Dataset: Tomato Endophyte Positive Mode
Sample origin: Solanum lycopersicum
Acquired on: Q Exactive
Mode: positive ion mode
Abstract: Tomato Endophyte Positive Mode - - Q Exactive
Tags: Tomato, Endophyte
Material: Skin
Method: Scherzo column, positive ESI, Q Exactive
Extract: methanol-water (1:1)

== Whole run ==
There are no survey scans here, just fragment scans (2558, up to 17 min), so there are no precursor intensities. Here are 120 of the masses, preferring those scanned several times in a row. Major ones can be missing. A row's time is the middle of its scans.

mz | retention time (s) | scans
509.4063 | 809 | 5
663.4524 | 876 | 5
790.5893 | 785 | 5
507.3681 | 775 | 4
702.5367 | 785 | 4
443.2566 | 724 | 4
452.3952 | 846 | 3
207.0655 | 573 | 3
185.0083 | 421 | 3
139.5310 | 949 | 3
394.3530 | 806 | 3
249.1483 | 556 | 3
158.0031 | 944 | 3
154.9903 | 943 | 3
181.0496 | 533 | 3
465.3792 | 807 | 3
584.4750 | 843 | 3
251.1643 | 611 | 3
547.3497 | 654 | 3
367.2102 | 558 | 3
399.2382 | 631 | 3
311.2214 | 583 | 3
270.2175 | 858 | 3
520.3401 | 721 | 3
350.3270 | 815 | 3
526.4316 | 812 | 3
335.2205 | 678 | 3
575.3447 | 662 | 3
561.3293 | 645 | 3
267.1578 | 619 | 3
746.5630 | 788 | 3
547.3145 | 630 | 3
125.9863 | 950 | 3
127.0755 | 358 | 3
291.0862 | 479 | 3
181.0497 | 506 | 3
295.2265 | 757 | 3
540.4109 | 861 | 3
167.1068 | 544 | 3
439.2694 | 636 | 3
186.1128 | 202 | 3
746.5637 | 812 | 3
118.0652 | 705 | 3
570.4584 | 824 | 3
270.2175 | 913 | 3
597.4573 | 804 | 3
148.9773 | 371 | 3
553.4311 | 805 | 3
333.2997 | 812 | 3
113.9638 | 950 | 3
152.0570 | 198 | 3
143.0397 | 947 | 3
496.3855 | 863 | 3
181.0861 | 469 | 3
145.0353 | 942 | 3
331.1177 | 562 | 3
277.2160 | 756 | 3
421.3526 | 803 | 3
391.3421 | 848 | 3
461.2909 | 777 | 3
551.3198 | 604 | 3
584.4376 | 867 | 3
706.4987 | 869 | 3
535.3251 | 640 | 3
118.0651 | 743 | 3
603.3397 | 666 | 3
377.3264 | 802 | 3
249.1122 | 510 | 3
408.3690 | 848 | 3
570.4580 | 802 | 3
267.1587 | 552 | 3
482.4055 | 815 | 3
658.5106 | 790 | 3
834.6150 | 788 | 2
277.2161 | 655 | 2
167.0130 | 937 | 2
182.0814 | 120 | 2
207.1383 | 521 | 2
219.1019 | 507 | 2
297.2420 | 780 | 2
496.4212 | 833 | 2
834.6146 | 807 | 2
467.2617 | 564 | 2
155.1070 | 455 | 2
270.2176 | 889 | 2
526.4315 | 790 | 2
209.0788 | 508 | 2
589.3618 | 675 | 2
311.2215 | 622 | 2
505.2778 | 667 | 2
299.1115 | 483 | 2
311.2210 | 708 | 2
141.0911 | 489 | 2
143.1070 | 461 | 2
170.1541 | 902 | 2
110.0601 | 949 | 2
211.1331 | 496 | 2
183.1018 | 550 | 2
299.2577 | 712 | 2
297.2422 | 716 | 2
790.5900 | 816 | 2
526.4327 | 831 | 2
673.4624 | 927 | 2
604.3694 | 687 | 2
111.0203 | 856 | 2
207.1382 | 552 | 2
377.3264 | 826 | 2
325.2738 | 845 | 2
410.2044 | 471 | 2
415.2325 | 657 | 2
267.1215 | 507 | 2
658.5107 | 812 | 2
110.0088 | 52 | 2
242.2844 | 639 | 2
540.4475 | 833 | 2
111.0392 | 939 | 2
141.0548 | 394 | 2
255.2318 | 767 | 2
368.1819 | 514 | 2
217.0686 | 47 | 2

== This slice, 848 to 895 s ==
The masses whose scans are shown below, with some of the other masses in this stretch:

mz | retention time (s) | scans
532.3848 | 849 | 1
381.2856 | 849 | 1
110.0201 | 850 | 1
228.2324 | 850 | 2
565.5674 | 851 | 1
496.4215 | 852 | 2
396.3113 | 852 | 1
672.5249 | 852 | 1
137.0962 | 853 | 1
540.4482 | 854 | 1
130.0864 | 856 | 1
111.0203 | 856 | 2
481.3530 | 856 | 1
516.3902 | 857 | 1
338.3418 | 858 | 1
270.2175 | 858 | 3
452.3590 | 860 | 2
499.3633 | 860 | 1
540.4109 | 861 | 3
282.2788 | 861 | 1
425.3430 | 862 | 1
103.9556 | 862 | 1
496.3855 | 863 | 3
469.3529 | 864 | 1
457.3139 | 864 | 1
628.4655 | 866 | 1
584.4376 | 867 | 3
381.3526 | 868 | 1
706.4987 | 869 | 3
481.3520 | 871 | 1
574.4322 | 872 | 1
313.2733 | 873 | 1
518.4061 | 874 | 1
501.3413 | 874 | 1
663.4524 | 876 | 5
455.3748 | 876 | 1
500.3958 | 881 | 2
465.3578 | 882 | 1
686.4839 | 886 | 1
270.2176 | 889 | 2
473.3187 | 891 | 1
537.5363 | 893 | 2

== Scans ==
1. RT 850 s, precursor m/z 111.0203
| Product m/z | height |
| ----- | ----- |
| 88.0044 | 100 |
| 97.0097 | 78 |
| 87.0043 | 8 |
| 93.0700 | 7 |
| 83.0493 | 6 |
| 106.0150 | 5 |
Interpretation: Unknown.

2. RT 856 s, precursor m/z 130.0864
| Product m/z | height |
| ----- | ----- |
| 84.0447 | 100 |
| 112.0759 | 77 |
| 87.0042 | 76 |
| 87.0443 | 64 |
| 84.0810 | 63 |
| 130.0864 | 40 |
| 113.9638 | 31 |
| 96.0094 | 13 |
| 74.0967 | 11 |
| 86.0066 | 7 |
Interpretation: Likely formula C6H11NO2 ([M+H]+, ion C6H12NO2+). Estimated probability 0.86.
Annotated peaks: m/z 130.0864 precursor | m/z 112.0759 C6H10NO+ loss of H2O | m/z 87.0443 C4H7O2+ loss of C2H5N | m/z 84.0810 C5H10N+ loss of CH2O2 | m/z 84.0447 C4H6NO+ loss of C2H6O | m/z 74.0967 C4H12N+ loss of C2O2

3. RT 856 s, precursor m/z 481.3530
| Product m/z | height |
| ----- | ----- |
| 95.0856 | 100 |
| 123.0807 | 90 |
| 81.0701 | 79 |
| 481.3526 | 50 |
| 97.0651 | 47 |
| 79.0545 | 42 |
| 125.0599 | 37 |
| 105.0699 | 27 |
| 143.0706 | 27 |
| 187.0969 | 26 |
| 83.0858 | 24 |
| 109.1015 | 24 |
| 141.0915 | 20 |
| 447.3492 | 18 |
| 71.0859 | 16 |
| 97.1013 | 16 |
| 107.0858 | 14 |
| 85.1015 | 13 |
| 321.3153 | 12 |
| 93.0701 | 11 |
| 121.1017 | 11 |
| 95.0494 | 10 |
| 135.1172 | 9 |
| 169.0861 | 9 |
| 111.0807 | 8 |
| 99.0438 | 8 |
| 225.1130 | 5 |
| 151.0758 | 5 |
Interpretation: Ion formula probably C28H49O6+. Possibly formed in the source. Estimated probability 0.55.
Annotated peaks: m/z 481.3526 precursor | m/z 321.3153 C22H41O+ loss of C6H8O5 | m/z 225.1130 C12H17O4+ | m/z 187.0969 C9H15O4+ | m/z 169.0861 C9H13O3+ | m/z 151.0758 C9H11O2+ | m/z 143.0706 C7H11O3+ | m/z 141.0915 C8H13O2+ | m/z 135.1172 C10H15+ | m/z 125.0599 C7H9O2+ | m/z 123.0807 C8H11O+ | m/z 121.1017 C9H13+ | m/z 111.0807 C7H11O+ | m/z 109.1015 C8H13+ | m/z 107.0858 C8H11+ | m/z 105.0699 C8H9+ | m/z 99.0438 C5H7O2+ | m/z 97.1013 C7H13+ | m/z 97.0651 C6H9O+ | m/z 95.0856 C7H11+ | m/z 95.0494 C6H7O+ | m/z 93.0701 C7H9+ | m/z 85.1015 C6H13+ | m/z 83.0858 C6H11+ | m/z 81.0701 C6H9+ | m/z 79.0545 C6H7+ | m/z 71.0859 C5H11+

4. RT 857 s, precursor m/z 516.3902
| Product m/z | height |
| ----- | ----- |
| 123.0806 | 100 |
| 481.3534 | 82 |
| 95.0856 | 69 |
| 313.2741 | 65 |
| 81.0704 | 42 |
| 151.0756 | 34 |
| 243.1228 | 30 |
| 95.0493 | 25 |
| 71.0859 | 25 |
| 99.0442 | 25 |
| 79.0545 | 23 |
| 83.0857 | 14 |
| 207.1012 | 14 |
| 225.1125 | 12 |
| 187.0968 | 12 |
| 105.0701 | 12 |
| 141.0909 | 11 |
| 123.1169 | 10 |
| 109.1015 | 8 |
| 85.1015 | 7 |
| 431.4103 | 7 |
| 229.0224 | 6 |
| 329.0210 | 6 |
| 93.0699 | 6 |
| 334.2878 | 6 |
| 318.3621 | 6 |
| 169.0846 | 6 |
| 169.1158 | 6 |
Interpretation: Ion formula probably C28H54NO7+.
Annotated peaks: m/z 481.3534 C28H49O6+ loss of H2O + NH3 | m/z 313.2741 C19H37O3+ | m/z 243.1228 C12H19O5+ | m/z 225.1125 C12H17O4+ | m/z 207.1012 C12H15O3+ | m/z 187.0968 C9H15O4+ | m/z 151.0756 C9H11O2+ | m/z 141.0909 C8H13O2+ | m/z 123.1169 C9H15+ | m/z 123.0806 C8H11O+ | m/z 109.1015 C8H13+ | m/z 105.0701 C8H9+ | m/z 99.0442 C5H7O2+ | m/z 95.0856 C7H11+ | m/z 95.0493 C6H7O+ | m/z 93.0699 C7H9+ | m/z 85.1015 C6H13+ | m/z 83.0857 C6H11+ | m/z 81.0704 C6H9+ | m/z 79.0545 C6H7+ | m/z 71.0859 C5H11+

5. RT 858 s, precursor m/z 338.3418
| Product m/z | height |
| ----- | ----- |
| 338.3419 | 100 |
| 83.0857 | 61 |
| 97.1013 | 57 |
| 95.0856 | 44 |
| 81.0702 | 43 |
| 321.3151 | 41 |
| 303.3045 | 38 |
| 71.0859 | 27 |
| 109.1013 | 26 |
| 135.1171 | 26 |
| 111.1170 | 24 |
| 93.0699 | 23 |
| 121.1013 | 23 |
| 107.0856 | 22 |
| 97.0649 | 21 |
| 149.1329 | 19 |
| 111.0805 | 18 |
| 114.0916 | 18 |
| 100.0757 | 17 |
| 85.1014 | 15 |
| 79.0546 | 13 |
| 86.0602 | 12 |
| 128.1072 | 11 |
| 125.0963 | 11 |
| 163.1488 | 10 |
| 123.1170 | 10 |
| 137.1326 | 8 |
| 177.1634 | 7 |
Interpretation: Likely formula C22H43NO ([M+H]+, ion C22H44NO+). Estimated probability 0.98. Class: Fatty Acyls.
Annotated peaks: m/z 338.3419 precursor | m/z 321.3151 C22H41O+ loss of NH3 | m/z 303.3045 C22H39+ loss of H2O + NH3 | m/z 177.1634 C13H21+ | m/z 163.1488 C12H19+ | m/z 149.1329 C11H17+ | m/z 137.1326 C10H17+ | m/z 135.1171 C10H15+ | m/z 128.1072 C7H14NO+ | m/z 125.0963 C8H13O+ | m/z 123.1170 C9H15+ | m/z 121.1013 C9H13+ | m/z 114.0916 C6H12NO+ | m/z 111.1170 C8H15+ | m/z 111.0805 C7H11O+ | m/z 109.1013 C8H13+ | m/z 107.0856 C8H11+ | m/z 100.0757 C5H10NO+ | m/z 97.1013 C7H13+ | m/z 97.0649 C6H9O+ | m/z 95.0856 C7H11+ | m/z 93.0699 C7H9+ | m/z 86.0602 C4H8NO+ | m/z 85.1014 C6H13+ | m/z 83.0857 C6H11+ | m/z 81.0702 C6H9+ | m/z 79.0546 C6H7+ | m/z 71.0859 C5H11+

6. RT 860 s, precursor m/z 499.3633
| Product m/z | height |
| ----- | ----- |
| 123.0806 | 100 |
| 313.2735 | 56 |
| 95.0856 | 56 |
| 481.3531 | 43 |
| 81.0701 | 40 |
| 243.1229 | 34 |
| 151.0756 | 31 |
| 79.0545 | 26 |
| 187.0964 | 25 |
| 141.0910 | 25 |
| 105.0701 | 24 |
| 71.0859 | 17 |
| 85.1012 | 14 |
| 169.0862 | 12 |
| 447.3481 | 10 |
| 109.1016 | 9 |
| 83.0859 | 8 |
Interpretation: Ion formula probably C28H51O7+.
Annotated peaks: m/z 481.3531 C28H49O6+ loss of H2O | m/z 313.2735 C19H37O3+ loss of C9H14O4 | m/z 243.1229 C12H19O5+ | m/z 187.0964 C9H15O4+ | m/z 169.0862 C9H13O3+ | m/z 151.0756 C9H11O2+ | m/z 141.0910 C8H13O2+ | m/z 123.0806 C8H11O+ | m/z 109.1016 C8H13+ | m/z 105.0701 C8H9+ | m/z 95.0856 C7H11+ | m/z 85.1012 C6H13+ | m/z 83.0859 C6H11+ | m/z 81.0701 C6H9+ | m/z 79.0545 C6H7+ | m/z 71.0859 C5H11+

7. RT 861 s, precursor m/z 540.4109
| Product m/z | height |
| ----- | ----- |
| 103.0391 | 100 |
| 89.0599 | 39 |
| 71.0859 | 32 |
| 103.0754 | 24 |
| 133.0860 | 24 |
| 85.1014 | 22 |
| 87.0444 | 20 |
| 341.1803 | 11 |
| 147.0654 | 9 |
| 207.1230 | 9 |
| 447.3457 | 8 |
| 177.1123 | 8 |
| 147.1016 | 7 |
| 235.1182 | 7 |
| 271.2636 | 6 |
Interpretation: [M+NH4]+ of C27H54O9; a weak lead is CCCCCCCCCCCCCOCCOCCOCCOCCOCCOCCOCC(=O)O or something close to it. Estimated probability 0.63.
Annotated peaks: m/z 341.1803 C14H29O9+ loss of C13H29N | m/z 271.2636 C17H35O2+ | m/z 235.1182 C10H19O6+ | m/z 207.1230 C9H19O5+ | m/z 177.1123 C8H17O4+ | m/z 147.1016 C7H15O3+ | m/z 147.0654 C6H11O4+ | m/z 133.0860 C6H13O3+ | m/z 103.0754 C5H11O2+ | m/z 103.0391 C4H7O3+ | m/z 89.0599 C4H9O2+ | m/z 87.0444 C4H7O2+ | m/z 85.1014 C6H13+ | m/z 71.0859 C5H11+

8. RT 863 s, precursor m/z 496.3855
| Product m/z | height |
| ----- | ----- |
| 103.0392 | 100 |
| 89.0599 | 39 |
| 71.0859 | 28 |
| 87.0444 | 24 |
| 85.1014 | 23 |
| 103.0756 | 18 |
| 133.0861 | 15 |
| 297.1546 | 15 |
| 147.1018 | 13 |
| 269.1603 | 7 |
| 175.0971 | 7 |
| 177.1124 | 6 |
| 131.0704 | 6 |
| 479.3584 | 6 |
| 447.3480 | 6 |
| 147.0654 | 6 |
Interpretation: [M+NH4]+ of C25H50O8; a weak lead is CCCCCCCCCCCCCOCCOCCOCCOCCOCCOCC(=O)O or something close to it. Estimated probability 0.58.
Annotated peaks: m/z 479.3584 C25H51O8+ loss of NH3 | m/z 297.1546 C12H25O8+ loss of C13H29N | m/z 269.1603 C11H25O7+ | m/z 177.1124 C8H17O4+ | m/z 175.0971 C8H15O4+ | m/z 147.1018 C7H15O3+ | m/z 147.0654 C6H11O4+ | m/z 133.0861 C6H13O3+ | m/z 131.0704 C6H11O3+ | m/z 103.0756 C5H11O2+ | m/z 103.0392 C4H7O3+ | m/z 89.0599 C4H9O2+ | m/z 87.0444 C4H7O2+ | m/z 85.1014 C6H13+ | m/z 71.0859 C5H11+

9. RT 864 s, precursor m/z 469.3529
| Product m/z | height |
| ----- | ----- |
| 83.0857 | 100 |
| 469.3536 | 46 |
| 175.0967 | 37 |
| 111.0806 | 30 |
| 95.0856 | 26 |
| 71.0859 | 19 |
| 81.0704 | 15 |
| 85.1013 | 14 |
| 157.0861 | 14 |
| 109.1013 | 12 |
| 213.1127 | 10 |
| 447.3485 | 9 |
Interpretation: Ion formula probably C27H49O6+. Estimated probability 0.88.
Annotated peaks: m/z 469.3536 precursor | m/z 213.1127 C11H17O4+ | m/z 175.0967 C8H15O4+ | m/z 157.0861 C8H13O3+ | m/z 111.0806 C7H11O+ | m/z 109.1013 C8H13+ | m/z 95.0856 C7H11+ | m/z 85.1013 C6H13+ | m/z 83.0857 C6H11+ | m/z 81.0704 C6H9+ | m/z 71.0859 C5H11+

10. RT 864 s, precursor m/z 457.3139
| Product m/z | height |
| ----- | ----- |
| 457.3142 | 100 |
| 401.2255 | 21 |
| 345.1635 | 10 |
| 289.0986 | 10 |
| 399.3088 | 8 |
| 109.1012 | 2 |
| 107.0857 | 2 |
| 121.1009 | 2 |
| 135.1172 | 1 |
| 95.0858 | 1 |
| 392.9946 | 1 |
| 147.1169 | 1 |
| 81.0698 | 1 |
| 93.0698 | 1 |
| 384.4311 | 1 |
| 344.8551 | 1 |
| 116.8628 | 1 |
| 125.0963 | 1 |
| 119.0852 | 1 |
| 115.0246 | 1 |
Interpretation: The ion is C23H46NaO7+. Another ion of the same compound would help confirm this.

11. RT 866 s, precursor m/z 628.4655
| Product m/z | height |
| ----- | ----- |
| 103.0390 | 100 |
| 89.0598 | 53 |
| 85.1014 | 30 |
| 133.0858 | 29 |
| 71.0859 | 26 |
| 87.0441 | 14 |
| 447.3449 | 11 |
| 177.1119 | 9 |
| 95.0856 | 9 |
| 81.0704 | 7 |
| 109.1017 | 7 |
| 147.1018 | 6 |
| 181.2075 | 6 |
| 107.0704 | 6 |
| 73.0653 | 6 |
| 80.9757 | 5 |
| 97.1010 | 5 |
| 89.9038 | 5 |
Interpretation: [M+NH4]+ of C31H62O11; a weak lead is CCCCCCCCCCCCCOCCOCCOCCOCCOCCOCCOCCOCCOCC(=O)O or something close to it. Estimated probability 0.55.
Annotated peaks: m/z 177.1119 C8H17O4+ | m/z 147.1018 C7H15O3+ | m/z 133.0858 C6H13O3+ | m/z 109.1017 C8H13+ | m/z 107.0704 C4H11O3+ | m/z 103.0390 C4H7O3+ | m/z 97.1010 C7H13+ | m/z 95.0856 C7H11+ | m/z 89.0598 C4H9O2+ | m/z 87.0441 C4H7O2+ | m/z 85.1014 C6H13+ | m/z 81.0704 C6H9+ | m/z 73.0653 C4H9O+ | m/z 71.0859 C5H11+

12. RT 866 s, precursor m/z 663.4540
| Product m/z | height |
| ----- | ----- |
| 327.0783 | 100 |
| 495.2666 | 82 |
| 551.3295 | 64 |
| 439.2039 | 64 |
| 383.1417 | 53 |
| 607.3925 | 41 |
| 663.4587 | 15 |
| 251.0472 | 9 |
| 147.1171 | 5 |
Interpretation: Formula candidates: C42H64O4P+ 0.54. Top candidate: [M+H]+ of C42H63O4P. Assuming C42H64O4P+: assigned ions: 607.3925 C38H56O4P+, 551.3295 C34H48O4P+, 495.2666 C30H40O4P+, 439.2039 C26H32O4P+, 383.1417 C22H24O4P+, 327.0783 C18H16O4P+, 251.0472 C12H12O4P+, 147.1171 C11H15+. Mass differences fit C4H8 to 607.3925.

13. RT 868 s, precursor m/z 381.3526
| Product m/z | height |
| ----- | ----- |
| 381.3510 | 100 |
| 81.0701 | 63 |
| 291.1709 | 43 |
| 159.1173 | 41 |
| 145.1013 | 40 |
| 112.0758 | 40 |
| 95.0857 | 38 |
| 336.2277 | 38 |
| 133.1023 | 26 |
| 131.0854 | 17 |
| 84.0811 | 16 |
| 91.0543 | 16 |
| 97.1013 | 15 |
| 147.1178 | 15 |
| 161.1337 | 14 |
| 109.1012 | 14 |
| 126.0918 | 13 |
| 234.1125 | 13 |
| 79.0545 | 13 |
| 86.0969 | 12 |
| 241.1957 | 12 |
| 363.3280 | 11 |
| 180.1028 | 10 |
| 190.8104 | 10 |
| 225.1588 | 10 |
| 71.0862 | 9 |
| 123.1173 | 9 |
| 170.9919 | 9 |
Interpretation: Small ions: 159.1173 C12H15+, 147.1178 C11H15+, 145.1013 C11H13+, 131.0854 C10H11+, 126.0918 C7H12NO+, 123.1173 C9H15+, 112.0758 C6H10NO+, 109.1012 C8H13+, 97.1013 C7H13+, 95.0857 C7H11+, 91.0543 C7H7+, 86.0969 C5H12N+, 84.0811 C5H10N+, 81.0701 C6H9+, 79.0545 C6H7+, 71.0862 C5H11+. Possible markers: 91.0543 (benzyl or tropylium), 86.0969 (leucine or isoleucine immonium), 84.0811 (lysine or pipecolate immonium).

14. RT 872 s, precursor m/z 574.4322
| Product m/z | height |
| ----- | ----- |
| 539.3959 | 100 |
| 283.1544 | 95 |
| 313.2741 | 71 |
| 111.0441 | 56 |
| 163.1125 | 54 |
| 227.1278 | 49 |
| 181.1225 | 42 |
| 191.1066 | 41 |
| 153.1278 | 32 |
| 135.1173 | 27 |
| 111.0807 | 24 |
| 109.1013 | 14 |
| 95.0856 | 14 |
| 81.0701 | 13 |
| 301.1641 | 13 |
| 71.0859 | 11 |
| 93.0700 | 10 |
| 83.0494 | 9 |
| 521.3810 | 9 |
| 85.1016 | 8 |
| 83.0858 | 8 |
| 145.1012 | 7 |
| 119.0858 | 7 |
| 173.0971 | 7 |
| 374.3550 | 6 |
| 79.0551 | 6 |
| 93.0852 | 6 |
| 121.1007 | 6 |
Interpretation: Ion formula probably C31H60NO8+.
Annotated peaks: m/z 539.3959 C31H55O7+ loss of H2O + NH3 | m/z 313.2741 C19H37O3+ | m/z 301.1641 C15H25O6+ | m/z 283.1544 C15H23O5+ | m/z 227.1278 C12H19O4+ | m/z 191.1066 C12H15O2+ | m/z 181.1225 C11H17O2+ | m/z 173.0971 C12H13O+ | m/z 163.1125 C11H15O+ | m/z 153.1278 C10H17O+ | m/z 145.1012 C11H13+ | m/z 135.1173 C10H15+ | m/z 121.1007 C9H13+ | m/z 119.0858 C9H11+ | m/z 111.0807 C7H11O+ | m/z 111.0441 C6H7O2+ | m/z 109.1013 C8H13+ | m/z 95.0856 C7H11+ | m/z 93.0700 C7H9+ | m/z 85.1016 C6H13+ | m/z 83.0858 C6H11+ | m/z 83.0494 C5H7O+ | m/z 81.0701 C6H9+ | m/z 79.0551 C6H7+ | m/z 71.0859 C5H11+

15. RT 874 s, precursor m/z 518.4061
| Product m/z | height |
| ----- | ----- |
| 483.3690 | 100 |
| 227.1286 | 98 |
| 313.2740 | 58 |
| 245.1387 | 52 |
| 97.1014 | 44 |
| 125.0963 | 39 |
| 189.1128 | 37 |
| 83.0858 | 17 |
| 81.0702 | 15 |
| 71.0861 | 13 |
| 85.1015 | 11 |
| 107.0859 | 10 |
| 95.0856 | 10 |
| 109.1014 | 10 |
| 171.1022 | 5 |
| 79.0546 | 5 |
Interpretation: Ion formula probably C28H56NO7+.
Annotated peaks: m/z 483.3690 C28H51O6+ loss of H2O + NH3 | m/z 313.2740 C19H37O3+ | m/z 245.1387 C12H21O5+ | m/z 227.1286 C12H19O4+ | m/z 189.1128 C9H17O4+ | m/z 171.1022 C9H15O3+ | m/z 125.0963 C8H13O+ | m/z 109.1014 C8H13+ | m/z 107.0859 C8H11+ | m/z 97.1014 C7H13+ | m/z 95.0856 C7H11+ | m/z 85.1015 C6H13+ | m/z 83.0858 C6H11+ | m/z 81.0702 C6H9+ | m/z 79.0546 C6H7+ | m/z 71.0861 C5H11+

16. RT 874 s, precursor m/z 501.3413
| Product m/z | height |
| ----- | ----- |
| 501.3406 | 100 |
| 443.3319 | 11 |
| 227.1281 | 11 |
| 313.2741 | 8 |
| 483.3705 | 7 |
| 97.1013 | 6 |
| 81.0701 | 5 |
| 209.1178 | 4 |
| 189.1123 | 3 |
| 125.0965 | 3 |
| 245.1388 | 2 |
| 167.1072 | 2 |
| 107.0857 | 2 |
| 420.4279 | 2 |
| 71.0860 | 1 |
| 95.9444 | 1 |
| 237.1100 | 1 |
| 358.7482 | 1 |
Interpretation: Likely formula C25H50O8 ([M+Na]+, ion C25H50NaO8+). Another ion of the same compound would help confirm this. Estimated probability 0.87.
Annotated peaks: m/z 501.3406 precursor | m/z 313.2741 C19H37O3+ loss of C6H13NaO5 | m/z 245.1388 C12H21O5+ | m/z 227.1281 C12H19O4+ | m/z 209.1178 C12H17O3+ | m/z 189.1123 C9H17O4+ | m/z 167.1072 C10H15O2+ | m/z 125.0965 C8H13O+ | m/z 107.0857 C8H11+ | m/z 97.1013 C7H13+ | m/z 81.0701 C6H9+ | m/z 71.0860 C5H11+

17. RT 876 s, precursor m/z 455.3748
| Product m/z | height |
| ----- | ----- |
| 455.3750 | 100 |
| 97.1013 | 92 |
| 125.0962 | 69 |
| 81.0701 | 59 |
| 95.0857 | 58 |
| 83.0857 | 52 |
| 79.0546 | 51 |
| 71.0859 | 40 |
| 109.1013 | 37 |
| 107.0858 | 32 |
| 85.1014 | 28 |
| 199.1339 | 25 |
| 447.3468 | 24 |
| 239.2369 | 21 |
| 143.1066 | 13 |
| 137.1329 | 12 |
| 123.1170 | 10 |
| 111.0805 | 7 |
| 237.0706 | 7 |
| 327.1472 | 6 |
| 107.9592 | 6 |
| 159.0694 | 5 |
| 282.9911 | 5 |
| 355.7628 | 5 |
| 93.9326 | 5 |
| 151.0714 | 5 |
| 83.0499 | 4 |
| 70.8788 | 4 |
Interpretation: Formula candidates: C27H51O5+ 0.52. Top candidate: [M+H]+ of C27H50O5. Assuming C27H51O5+: fragment formulas: 239.2369 C16H31O+, 199.1339 C11H19O3+, 143.1066 C8H15O2+, 137.1329 C10H17+, 125.0962 C8H13O+, 123.1170 C9H15+, 111.0805 C7H11O+, 109.1013 C8H13+, 107.0858 C8H11+, 97.1013 C7H13+, 95.0857 C7H11+, 85.1014 C6H13+, 83.0857 C6H11+, 83.0499 C5H7O+, 81.0701 C6H9+, 79.0546 C6H7+, 71.0859 C5H11+.

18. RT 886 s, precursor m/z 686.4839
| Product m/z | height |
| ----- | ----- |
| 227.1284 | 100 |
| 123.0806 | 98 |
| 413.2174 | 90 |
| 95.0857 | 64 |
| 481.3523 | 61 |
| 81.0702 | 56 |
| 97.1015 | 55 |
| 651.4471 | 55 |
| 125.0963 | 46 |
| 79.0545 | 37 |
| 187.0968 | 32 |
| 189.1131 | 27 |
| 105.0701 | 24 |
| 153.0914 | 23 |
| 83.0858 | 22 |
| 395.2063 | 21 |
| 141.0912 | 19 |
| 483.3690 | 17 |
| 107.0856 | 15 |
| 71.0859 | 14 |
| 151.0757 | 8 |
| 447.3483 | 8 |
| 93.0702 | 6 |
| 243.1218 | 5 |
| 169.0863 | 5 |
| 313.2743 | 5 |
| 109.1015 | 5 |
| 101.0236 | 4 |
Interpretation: Ion formula probably C37H68NO10+.
Annotated peaks: m/z 651.4471 C37H63O9+ loss of H2O + NH3 | m/z 483.3690 C28H51O6+ | m/z 481.3523 C28H49O6+ | m/z 447.3483 C28H47O4+ | m/z 413.2174 C21H33O8+ | m/z 313.2743 C19H37O3+ | m/z 243.1218 C12H19O5+ | m/z 227.1284 C12H19O4+ | m/z 189.1131 C9H17O4+ | m/z 187.0968 C9H15O4+ | m/z 169.0863 C9H13O3+ | m/z 153.0914 C9H13O2+ | m/z 151.0757 C9H11O2+ | m/z 141.0912 C8H13O2+ | m/z 125.0963 C8H13O+ | m/z 123.0806 C8H11O+ | m/z 109.1015 C8H13+ | m/z 107.0856 C8H11+ | m/z 105.0701 C8H9+ | m/z 101.0236 C4H5O3+ | m/z 97.1015 C7H13+ | m/z 95.0857 C7H11+ | m/z 93.0702 C7H9+ | m/z 83.0858 C6H11+ | m/z 81.0702 C6H9+ | m/z 79.0545 C6H7+ | m/z 71.0859 C5H11+

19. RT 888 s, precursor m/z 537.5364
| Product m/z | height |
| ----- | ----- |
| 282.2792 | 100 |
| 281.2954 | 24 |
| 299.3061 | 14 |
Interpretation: [M+H]+ of C34H68N2O2; probably N-[2-(hexadecanoylamino)ethyl]hexadecanamide, CCCCCCCCCCCCCCCC(=O)NCCNC(=O)CCCCCCCCCCCCCCC or a near isomer. Estimated probability 0.73. Class: Fatty Acyls.
Annotated peaks: m/z 299.3061 C18H39N2O+ | m/z 282.2792 C18H36NO+ | m/z 281.2954 C18H37N2+

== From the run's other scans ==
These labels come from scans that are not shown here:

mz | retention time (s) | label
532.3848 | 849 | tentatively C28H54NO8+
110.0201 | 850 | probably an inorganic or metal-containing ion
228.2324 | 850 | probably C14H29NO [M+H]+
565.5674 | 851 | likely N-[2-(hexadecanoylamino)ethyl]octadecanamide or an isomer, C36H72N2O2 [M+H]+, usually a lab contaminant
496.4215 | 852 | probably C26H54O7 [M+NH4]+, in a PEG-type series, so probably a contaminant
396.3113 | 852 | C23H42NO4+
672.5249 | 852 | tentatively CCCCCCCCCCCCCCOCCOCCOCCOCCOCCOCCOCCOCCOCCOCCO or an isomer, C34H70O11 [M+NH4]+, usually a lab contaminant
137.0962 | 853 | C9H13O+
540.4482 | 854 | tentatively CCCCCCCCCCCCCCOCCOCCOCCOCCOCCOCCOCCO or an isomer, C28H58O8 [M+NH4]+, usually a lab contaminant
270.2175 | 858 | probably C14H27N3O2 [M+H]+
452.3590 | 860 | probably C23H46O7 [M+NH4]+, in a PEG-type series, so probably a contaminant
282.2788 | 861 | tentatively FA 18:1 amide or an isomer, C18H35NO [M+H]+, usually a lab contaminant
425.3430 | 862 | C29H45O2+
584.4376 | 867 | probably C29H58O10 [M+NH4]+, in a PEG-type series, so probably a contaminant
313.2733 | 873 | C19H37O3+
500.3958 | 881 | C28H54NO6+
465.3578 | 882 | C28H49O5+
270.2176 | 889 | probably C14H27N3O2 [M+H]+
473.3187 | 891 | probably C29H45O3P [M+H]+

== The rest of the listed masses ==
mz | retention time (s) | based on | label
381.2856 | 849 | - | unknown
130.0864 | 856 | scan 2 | probably C6H11NO2 [M+H]+
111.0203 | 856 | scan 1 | unknown
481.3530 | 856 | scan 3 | tentatively C28H49O6+
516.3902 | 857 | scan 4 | tentatively C28H54NO7+
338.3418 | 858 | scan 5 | probably C22H43NO [M+H]+
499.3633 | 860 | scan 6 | tentatively C28H51O7+
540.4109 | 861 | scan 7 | tentatively CCCCCCCCCCCCCOCCOCCOCCOCCOCCOCCOCC(=O)O or an isomer, C27H54O9 [M+NH4]+, usually a lab contaminant
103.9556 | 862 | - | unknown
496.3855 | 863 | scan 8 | tentatively CCCCCCCCCCCCCOCCOCCOCCOCCOCCOCC(=O)O or an isomer, C25H50O8 [M+NH4]+, usually a lab contaminant
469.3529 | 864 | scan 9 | tentatively C27H49O6+
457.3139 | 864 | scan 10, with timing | probably [M+Na]+ of the molecule that gives 452.3590 (C23H46O7), in a PEG-type series, so probably a contaminant
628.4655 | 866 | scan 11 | tentatively CCCCCCCCCCCCCOCCOCCOCCOCCOCCOCCOCCOCCOCC(=O)O or an isomer, C31H62O11 [M+NH4]+, usually a lab contaminant
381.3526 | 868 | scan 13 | unknown
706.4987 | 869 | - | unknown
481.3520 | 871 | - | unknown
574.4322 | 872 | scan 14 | tentatively C31H60NO8+
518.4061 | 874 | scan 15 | tentatively C28H56NO7+
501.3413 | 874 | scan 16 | probably C25H50O8 [M+Na]+
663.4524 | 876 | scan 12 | unknown
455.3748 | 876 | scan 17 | unknown
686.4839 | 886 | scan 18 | tentatively C37H68NO10+
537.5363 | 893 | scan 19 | likely N-[2-(hexadecanoylamino)ethyl]hexadecanamide or an isomer, C34H68N2O2 [M+H]+, usually a lab contaminant

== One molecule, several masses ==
- At 860 s, 2 masses probably come from one molecule, C23H46O7, in a PEG-type series, so probably a contaminant: 452.3590 [M+NH4]+ and 457.3139 [M+Na]+.